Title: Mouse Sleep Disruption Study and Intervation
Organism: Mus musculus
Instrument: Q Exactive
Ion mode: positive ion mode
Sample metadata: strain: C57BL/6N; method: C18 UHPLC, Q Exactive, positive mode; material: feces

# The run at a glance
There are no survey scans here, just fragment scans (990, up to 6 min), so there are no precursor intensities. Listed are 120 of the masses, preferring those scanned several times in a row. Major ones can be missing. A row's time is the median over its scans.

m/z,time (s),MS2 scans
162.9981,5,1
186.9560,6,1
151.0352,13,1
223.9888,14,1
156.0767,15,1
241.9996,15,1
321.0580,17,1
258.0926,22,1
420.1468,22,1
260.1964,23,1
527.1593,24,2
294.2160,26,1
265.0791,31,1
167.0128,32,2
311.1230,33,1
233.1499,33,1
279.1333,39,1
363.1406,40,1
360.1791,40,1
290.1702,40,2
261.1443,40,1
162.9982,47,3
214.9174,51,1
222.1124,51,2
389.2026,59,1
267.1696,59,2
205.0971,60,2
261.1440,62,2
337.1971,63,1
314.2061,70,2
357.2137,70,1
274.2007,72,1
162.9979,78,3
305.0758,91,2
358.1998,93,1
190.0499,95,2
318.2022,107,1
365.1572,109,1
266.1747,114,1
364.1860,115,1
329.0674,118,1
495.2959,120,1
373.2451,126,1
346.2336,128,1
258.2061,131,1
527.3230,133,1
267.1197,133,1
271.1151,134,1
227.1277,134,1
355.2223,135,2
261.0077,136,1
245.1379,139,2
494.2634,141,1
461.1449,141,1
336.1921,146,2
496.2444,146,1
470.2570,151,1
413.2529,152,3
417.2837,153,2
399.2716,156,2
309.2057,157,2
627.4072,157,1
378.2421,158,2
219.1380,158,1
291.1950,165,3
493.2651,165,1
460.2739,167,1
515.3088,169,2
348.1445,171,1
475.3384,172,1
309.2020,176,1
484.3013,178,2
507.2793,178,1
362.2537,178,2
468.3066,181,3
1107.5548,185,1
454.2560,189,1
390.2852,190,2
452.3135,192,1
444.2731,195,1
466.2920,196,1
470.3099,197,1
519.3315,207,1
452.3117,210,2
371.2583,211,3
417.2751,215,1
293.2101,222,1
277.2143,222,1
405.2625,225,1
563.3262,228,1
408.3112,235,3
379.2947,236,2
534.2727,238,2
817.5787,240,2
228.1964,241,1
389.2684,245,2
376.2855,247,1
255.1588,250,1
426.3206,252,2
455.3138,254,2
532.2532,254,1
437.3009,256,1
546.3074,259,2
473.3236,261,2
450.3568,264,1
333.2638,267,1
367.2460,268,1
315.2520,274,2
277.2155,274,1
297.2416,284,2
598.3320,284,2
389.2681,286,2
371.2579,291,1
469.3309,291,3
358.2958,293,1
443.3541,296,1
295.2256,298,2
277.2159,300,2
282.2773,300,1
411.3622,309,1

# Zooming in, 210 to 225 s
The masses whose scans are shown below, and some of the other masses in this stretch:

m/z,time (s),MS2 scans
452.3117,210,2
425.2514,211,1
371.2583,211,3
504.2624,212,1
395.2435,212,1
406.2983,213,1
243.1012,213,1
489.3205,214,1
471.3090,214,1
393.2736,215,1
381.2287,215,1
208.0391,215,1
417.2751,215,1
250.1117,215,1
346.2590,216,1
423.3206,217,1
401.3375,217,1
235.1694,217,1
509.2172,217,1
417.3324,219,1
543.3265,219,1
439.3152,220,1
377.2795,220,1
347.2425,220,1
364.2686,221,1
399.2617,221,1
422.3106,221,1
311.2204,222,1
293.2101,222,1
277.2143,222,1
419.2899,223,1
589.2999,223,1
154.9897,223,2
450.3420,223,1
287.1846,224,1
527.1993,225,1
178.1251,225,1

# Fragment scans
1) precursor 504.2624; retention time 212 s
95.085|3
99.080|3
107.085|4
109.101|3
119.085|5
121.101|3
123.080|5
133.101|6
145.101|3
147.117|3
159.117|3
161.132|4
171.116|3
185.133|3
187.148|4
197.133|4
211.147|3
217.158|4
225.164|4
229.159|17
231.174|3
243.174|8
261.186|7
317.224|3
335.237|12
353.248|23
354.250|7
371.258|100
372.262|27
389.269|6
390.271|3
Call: Ion formula C24H42NO8S+; adduct and structure open.

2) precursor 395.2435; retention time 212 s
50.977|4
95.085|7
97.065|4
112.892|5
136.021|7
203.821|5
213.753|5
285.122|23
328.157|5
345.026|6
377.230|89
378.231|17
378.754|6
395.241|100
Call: Formula candidates: C22H35O6+ 0.64. Top candidate: [M+H]+ of C22H34O6. Under C22H35O6+: fragments: 377.230 C22H33O5+, 97.065 C6H9O+, 95.085 C7H11+.

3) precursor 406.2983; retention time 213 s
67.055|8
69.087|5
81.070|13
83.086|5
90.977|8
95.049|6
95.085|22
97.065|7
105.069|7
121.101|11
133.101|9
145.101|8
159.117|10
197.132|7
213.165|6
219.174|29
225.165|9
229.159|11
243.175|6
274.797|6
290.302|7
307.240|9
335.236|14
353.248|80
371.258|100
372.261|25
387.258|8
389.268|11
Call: Tentatively 3,12-Diketocholanic acid, CC(CCC(=O)O)C1CCC2C3CCC4CC(=O)CCC4(C)C3CC(=O)C12C or a related isomer (C24H36O4, [M+NH4]+). (p = 0.50). Likely class: Steroids and steroid derivatives.
Chance of each structure for C24H36O4 [M+NH4]+: 3,12-Diketocholanic acid, CC(CCC(=O)O)C1CCC2C3CCC4CC(=O)CCC4(C)C3CC(=O)C12C: 0.44 | 3,6-Diketocholanic acid, CC(CCC(=O)O)C1CCC2C3CC(=O)C4CC(=O)CCC4(C)C3CCC12C: 0.06 | other: 0.50
Peak formulas, by exact mass: 67.055 C5H7+ | 81.070 C6H9+ | 83.086 C6H11+ | 95.049 C6H7O+ | 95.085 C7H11+ | 97.065 C6H9O+ | 105.069 C8H9+ | 121.101 C9H13+ | 133.101 C10H13+ | 145.101 C11H13+ | 159.117 C12H15+ | 197.132 C15H17+ | 219.174 C15H23O+ | 229.159 C16H21O+ | 243.175 C17H23O+ | 307.240 C23H31+ | 335.236 C24H31O+ | 353.248 C24H33O2+ | 371.258 C24H35O3+ | 389.268 C24H37O4+

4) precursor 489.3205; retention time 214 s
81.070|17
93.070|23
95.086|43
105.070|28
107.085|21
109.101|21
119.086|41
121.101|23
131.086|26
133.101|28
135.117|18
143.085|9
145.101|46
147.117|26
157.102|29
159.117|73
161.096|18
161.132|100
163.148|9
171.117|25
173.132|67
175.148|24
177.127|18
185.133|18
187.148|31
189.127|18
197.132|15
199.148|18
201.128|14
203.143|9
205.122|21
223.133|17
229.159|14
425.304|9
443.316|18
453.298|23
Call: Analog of 11-Anhydro-16-oxoalisol A (CC(CC(O)C(O)C(C)(C)O)C1=C2C=CC3C4(C)CCC(=O)C(C)(C)C4CCC3(C)C2(C)CC1=O); mass difference +1.9793, +O -CH2. 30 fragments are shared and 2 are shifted. Ion C29H45O6+, neutral C29H44O6. The link is tentative.
Peak formulas, by exact mass: 81.070 C6H9+ | 93.070 C7H9+ | 95.086 C7H11+ | 105.070 C8H9+ | 107.085 C8H11+ | 109.101 C8H13+ | 119.086 C9H11+ | 121.101 C9H13+ | 131.086 C10H11+ | 133.101 C10H13+ | 135.117 C10H15+ | 143.085 C11H11+ | 145.101 C11H13+ | 147.117 C11H15+ | 157.102 C12H13+ | 159.117 C12H15+ | 161.096 C11H13O+ | 161.132 C12H17+ | 171.117 C13H15+ | 173.132 C13H17+ | 185.133 C14H17+ | 187.148 C14H19+ | 189.127 C13H17O+ | 197.132 C15H17+ | 199.148 C15H19+ | 201.128 C14H17O+ | 203.143 C14H19O+ | 205.122 C13H17O2+ | 229.159 C16H21O+

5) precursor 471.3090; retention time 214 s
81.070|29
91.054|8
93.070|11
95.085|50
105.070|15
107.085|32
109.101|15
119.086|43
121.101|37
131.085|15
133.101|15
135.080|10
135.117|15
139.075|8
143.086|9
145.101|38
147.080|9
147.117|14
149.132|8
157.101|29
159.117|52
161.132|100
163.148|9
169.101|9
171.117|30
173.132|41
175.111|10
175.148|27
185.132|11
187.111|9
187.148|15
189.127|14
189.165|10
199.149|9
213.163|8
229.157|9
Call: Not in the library, but it fragments like Gamabufotalin (CC12CCC(O)CC1CCC1C2C(O)CC2(C)C(c3ccc(=O)oc3)CCC12O) offset by +68.0626 = +C5H8. (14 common, 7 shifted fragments) Ion C29H43O5+, neutral C29H42O5. The scaffold is a hypothesis.
Peak formulas, by exact mass: 81.070 C6H9+ | 91.054 C7H7+ | 93.070 C7H9+ | 95.085 C7H11+ | 105.070 C8H9+ | 107.085 C8H11+ | 109.101 C8H13+ | 119.086 C9H11+ | 121.101 C9H13+ | 131.085 C10H11+ | 133.101 C10H13+ | 135.117 C10H15+ | 143.086 C11H11+ | 145.101 C11H13+ | 147.080 C10H11O+ | 147.117 C11H15+ | 149.132 C11H17+ | 157.101 C12H13+ | 159.117 C12H15+ | 161.132 C12H17+ | 163.148 C12H19+ | 169.101 C13H13+ | 171.117 C13H15+ | 173.132 C13H17+ | 175.148 C13H19+ | 185.132 C14H17+ | 187.148 C14H19+ | 189.165 C14H21+ | 199.149 C15H19+ | 213.163 C16H21+ | 229.157 C16H21O+

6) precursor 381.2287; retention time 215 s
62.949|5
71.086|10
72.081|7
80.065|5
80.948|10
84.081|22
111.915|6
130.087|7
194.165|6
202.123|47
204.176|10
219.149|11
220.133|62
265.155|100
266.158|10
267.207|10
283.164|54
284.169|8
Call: Fragments with one fitting formula: 84.081 C5H10N+, 72.081 C4H10N+, 71.086 C5H11+.

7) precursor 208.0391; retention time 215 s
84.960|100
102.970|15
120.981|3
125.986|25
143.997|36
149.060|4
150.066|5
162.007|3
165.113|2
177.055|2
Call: Probably not a sample metabolite as such: calcium adduct ion, CaC7H10N3O2+. (p = 0.80)

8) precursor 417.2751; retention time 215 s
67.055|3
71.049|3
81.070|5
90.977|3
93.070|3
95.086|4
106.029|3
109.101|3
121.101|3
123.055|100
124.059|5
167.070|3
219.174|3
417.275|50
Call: Formula candidates: C24H37N2O4+ 0.36.

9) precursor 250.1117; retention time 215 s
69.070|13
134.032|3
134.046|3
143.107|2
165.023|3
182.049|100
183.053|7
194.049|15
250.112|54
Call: Tentatively N-(3-methylbut-2-enyl)-2-methylsulfanyl-7H-purin-6-amine, CSc1nc(NCC=C(C)C)c2[nH]cnc2n1 (C11H15N5S, [M+H]+). (p = 0.62).
Chance of each structure for C11H15N5S [M+H]+: N-(3-methylbut-2-enyl)-2-methylsulfanyl-7H-purin-6-amine, CSc1nc(NCC=C(C)C)c2[nH]cnc2n1: 0.62 | other: 0.38
Peak formulas, by exact mass: 69.070 C5H9+ | 182.049 C6H8N5S+ | 194.049 C7H8N5S+ | 250.112 precursor

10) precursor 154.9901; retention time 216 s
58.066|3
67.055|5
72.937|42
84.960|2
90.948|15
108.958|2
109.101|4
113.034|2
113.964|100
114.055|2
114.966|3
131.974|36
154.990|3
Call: Likely inorganic or metal-containing ion. (p = 0.80)

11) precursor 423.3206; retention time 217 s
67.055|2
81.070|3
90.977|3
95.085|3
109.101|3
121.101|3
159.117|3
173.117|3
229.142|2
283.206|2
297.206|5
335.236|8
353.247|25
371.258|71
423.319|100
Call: Ion formula C24H43N2O4+; adduct and structure open. This ion alone may not settle the call.

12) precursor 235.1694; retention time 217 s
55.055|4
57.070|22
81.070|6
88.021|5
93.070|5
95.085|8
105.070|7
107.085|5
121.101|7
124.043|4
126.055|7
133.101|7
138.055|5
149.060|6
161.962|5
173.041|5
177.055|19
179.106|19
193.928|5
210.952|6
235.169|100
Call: Ion formula C15H23O2+; adduct and structure open. (p = 0.98).
Peak formulas, by exact mass: 55.055 C4H7+ | 57.070 C4H9+ | 81.070 C6H9+ | 93.070 C7H9+ | 95.085 C7H11+ | 105.070 C8H9+ | 107.085 C8H11+ | 121.101 C9H13+ | 133.101 C10H13+ | 149.060 C9H9O2+ | 179.106 C11H15O2+ | 235.169 precursor

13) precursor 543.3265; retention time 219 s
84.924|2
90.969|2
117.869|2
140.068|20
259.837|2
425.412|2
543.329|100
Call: Best ion formula, uncertain: C30H48NaO7+. This ion alone may not settle the call.

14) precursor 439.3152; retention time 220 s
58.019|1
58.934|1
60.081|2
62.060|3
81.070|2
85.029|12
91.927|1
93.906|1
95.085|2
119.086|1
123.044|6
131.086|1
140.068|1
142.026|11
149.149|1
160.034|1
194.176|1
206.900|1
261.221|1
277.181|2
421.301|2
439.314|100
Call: Best ion formula, uncertain: C24H43N2O5+. This ion alone may not settle the call. (p = 0.64).
Peak formulas, by exact mass: 60.081 C3H10N+ | 62.060 C2H8NO+ | 81.070 C6H9+ | 85.029 C4H5O2+ | 95.085 C7H11+ | 119.086 C9H11+ | 123.044 C7H7O2+ | 131.086 C10H11+ | 142.026 C6H6O4+• | 261.221 C18H29O+ | 277.181 C17H25O3+ | 439.314 precursor

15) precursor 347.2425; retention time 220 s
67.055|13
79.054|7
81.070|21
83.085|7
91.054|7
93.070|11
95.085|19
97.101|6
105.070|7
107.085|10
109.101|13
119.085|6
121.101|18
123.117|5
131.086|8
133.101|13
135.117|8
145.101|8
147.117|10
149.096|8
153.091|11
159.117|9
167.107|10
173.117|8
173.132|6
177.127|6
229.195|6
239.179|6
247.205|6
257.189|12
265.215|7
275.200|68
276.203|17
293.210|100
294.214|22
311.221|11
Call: C18H35O6+; most likely C18H34O6 as [M+H]+. No structure assigned. (p = 1.00). Likely class: Fatty Acyls.
Peak formulas, by exact mass: 67.055 C5H7+ | 79.054 C6H7+ | 81.070 C6H9+ | 83.085 C6H11+ | 91.054 C7H7+ | 93.070 C7H9+ | 95.085 C7H11+ | 97.101 C7H13+ | 105.070 C8H9+ | 107.085 C8H11+ | 109.101 C8H13+ | 119.085 C9H11+ | 121.101 C9H13+ | 123.117 C9H15+ | 131.086 C10H11+ | 133.101 C10H13+ | 135.117 C10H15+ | 145.101 C11H13+ | 147.117 C11H15+ | 149.096 C10H13O+ | 153.091 C9H13O2+ | 159.117 C12H15+ | 167.107 C10H15O2+ | 173.117 C9H17O3+ | 173.132 C13H17+ | 177.127 C12H17O+ | 229.195 C17H25+ | 247.205 C17H27O+ | 257.189 C18H25O+ | 265.215 C17H29O2+ | 275.200 C18H27O2+ | 293.210 C18H29O3+ | 311.221 C18H31O4+

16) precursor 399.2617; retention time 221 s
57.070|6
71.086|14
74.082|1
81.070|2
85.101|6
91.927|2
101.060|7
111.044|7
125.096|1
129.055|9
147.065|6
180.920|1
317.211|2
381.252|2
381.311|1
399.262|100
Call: Best ion formula, uncertain: C22H36N2NaO3+. This ion alone may not settle the call. (p = 0.88).
Peak formulas, by exact mass: 57.070 C4H9+ | 71.086 C5H11+ | 81.070 C6H9+ | 85.101 C6H13+ | 101.060 C5H9O2+ | 111.044 C6H7O2+ | 125.096 C8H13O+ | 129.055 C6H9O3+ | 317.211 C20H29O3+ | 381.252 C22H34N2NaO2+ | 399.262 precursor

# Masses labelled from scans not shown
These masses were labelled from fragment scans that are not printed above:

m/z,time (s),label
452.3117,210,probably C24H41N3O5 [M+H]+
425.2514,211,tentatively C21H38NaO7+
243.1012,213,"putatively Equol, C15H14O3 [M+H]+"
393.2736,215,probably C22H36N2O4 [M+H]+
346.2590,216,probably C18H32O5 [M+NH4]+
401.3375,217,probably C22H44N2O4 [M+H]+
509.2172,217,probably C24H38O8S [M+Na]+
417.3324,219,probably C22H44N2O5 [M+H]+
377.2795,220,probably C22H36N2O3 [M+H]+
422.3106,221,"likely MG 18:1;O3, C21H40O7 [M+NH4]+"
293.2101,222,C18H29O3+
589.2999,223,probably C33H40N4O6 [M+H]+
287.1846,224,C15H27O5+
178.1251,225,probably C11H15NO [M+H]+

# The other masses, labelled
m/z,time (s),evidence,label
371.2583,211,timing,"probably [M+H-H2O]+ of the molecule that gives 406.2983 (tentatively 3,12-Diketocholanic acid or an isomer)"
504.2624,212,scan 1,probably C24H42NO8S+
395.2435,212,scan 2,not assigned
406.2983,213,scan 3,"tentatively 3,12-Diketocholanic acid or an isomer, C24H36O4 [M+NH4]+"
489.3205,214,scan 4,C29H45O6+
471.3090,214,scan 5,C29H43O5+
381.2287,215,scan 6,not assigned
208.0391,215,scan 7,probably a calcium adduct ion
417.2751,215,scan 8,not assigned
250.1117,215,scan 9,"tentatively N-(3-methylbut-2-enyl)-2-methylsulfanyl-7H-purin-6-amine, C11H15N5S [M+H]+"
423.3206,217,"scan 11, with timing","probably C24H43N2O4+, though it may just be [M+Na]+ of the molecule that gives 401.3375 (C22H44N2O4)"
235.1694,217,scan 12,C15H23O2+
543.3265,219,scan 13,tentatively C30H48NaO7+
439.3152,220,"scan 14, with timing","tentatively C24H43N2O5+, though it may just be [M+Na]+ of the molecule that gives 417.3324 (C22H44N2O5)"
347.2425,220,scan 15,probably C18H34O6 [M+H]+
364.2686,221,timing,probably [M+NH4]+ of the molecule that gives 347.2425 (C18H34O6)
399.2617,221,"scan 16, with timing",probably [M+Na]+ of the molecule that gives 377.2795 (C22H36N2O3)
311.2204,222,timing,probably [M+H-2H2O]+ of the molecule that gives 347.2425 (C18H34O6)
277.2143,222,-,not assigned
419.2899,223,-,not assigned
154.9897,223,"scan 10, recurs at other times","probably an inorganic or metal-containing ion (perhaps background, or a peak's tail)"
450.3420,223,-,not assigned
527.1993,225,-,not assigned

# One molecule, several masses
- At 213 s, 2 masses probably come from one molecule, tentatively 3,12-Diketocholanic acid or an isomer (C24H36O4): 406.2983 [M+NH4]+ and 371.2583 [M+H-H2O]+.
- At 220 s, 2 masses probably come from one molecule, C22H36N2O3: 377.2795 [M+H]+ and 399.2617 [M+Na]+.
- At 220 s, 3 masses probably come from one molecule, C18H34O6: 347.2425 [M+H]+, 364.2686 [M+NH4]+ and 311.2204 [M+H-2H2O]+.